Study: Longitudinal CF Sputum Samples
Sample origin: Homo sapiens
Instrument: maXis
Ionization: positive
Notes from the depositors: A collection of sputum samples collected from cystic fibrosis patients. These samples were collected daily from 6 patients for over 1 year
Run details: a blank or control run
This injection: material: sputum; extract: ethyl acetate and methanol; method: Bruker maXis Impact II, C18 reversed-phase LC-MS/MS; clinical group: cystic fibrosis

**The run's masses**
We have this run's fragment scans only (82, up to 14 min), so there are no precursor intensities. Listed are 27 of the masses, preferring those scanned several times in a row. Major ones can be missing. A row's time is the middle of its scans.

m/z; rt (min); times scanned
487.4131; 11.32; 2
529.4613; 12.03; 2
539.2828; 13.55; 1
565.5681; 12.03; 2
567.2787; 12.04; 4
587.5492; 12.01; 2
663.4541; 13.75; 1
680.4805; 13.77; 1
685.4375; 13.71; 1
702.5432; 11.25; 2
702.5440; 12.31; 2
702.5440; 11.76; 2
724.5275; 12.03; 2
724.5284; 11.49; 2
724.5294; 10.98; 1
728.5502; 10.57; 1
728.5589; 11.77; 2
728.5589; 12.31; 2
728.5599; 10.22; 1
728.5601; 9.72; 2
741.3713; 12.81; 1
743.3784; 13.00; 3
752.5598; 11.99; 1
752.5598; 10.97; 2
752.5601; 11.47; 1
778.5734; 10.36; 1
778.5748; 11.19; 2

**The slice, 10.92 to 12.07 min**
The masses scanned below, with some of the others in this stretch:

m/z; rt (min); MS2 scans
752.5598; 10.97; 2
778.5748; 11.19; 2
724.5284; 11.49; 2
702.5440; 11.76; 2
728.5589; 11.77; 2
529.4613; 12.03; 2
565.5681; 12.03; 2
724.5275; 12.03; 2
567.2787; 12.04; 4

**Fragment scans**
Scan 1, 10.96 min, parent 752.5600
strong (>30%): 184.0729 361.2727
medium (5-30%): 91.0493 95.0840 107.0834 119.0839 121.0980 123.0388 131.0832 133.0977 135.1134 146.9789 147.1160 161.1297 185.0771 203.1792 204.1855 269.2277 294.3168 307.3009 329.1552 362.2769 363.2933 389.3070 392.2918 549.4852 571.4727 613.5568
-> Composition C43H79NO7P+; not identified further. (p = 0.99). Likely class: Glycerophospholipids.
Peak assignments: 95.0840 = C7H11+; 119.0839 = C9H11+; 147.1160 = C11H15+; 184.0729 = C5H15NO4P+; 203.1792 = C15H23+; 269.2277 = C20H29+; 294.3168 = C20H40N+; 307.3009 = C21H39O+; 329.1552 = C23H21O2+; 361.2727 = C23H37O3+; 549.4852 = C35H65O4+; 571.4727 = C37H63O4+; 613.5568 = C41H73O3+

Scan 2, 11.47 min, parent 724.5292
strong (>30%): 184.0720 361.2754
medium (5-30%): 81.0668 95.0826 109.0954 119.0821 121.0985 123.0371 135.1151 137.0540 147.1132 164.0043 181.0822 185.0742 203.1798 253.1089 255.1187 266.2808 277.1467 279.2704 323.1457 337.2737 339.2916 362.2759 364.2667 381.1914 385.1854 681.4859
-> Composition C41H75NO7P+; not identified further. (p = 0.99).
Peak assignments: 135.1151 = C10H15+; 184.0720 = C5H15NO4P+; 203.1798 = C15H23+; 337.2737 = C21H37O3+; 681.4859 = C39H70O7P+

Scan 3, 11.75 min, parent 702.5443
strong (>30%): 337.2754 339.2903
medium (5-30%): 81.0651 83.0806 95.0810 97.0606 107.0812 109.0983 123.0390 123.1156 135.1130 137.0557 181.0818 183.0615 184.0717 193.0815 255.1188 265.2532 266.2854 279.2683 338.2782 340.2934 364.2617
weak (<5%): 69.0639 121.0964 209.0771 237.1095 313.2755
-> Composition C39H77NO7P+; not identified further. (p = 0.97). Likely class: Glycerophospholipids.
Peak assignments: 123.1156 = C9H15+; 184.0717 = C5H15NO4P+; 237.1095 = C13H17O4+; 265.2532 = C18H33O+; 266.2854 = C18H36N+; 279.2683 = C19H35O+; 339.2903 = C21H39O3+

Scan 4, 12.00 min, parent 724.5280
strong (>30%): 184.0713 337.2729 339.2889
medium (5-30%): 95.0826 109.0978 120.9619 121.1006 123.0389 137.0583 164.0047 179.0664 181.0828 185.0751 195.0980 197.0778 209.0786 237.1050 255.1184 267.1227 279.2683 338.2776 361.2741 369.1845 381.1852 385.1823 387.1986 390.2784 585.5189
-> Best ion formula, uncertain: C41H75NO7P+. (p = 0.58).
Peak assignments: 121.1006 = C9H13+; 137.0583 = C8H9O2+; 184.0713 = C5H15NO4P+; 209.0786 = C11H13O4+; 255.1184 = C20H15+; 279.2683 = C19H35O+; 337.2729 = C21H37O3+; 339.2889 = C21H39O3+; 361.2741 = C23H37O3+

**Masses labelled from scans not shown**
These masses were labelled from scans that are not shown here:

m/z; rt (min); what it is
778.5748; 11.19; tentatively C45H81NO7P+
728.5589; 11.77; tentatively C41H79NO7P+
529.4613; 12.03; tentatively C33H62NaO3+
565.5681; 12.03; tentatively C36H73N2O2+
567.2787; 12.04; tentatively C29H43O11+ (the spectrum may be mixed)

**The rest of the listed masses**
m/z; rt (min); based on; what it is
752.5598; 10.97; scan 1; C43H79NO7P+
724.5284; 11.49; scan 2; C41H75NO7P+
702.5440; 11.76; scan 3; C39H77NO7P+
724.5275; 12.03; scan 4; tentatively C41H75NO7P+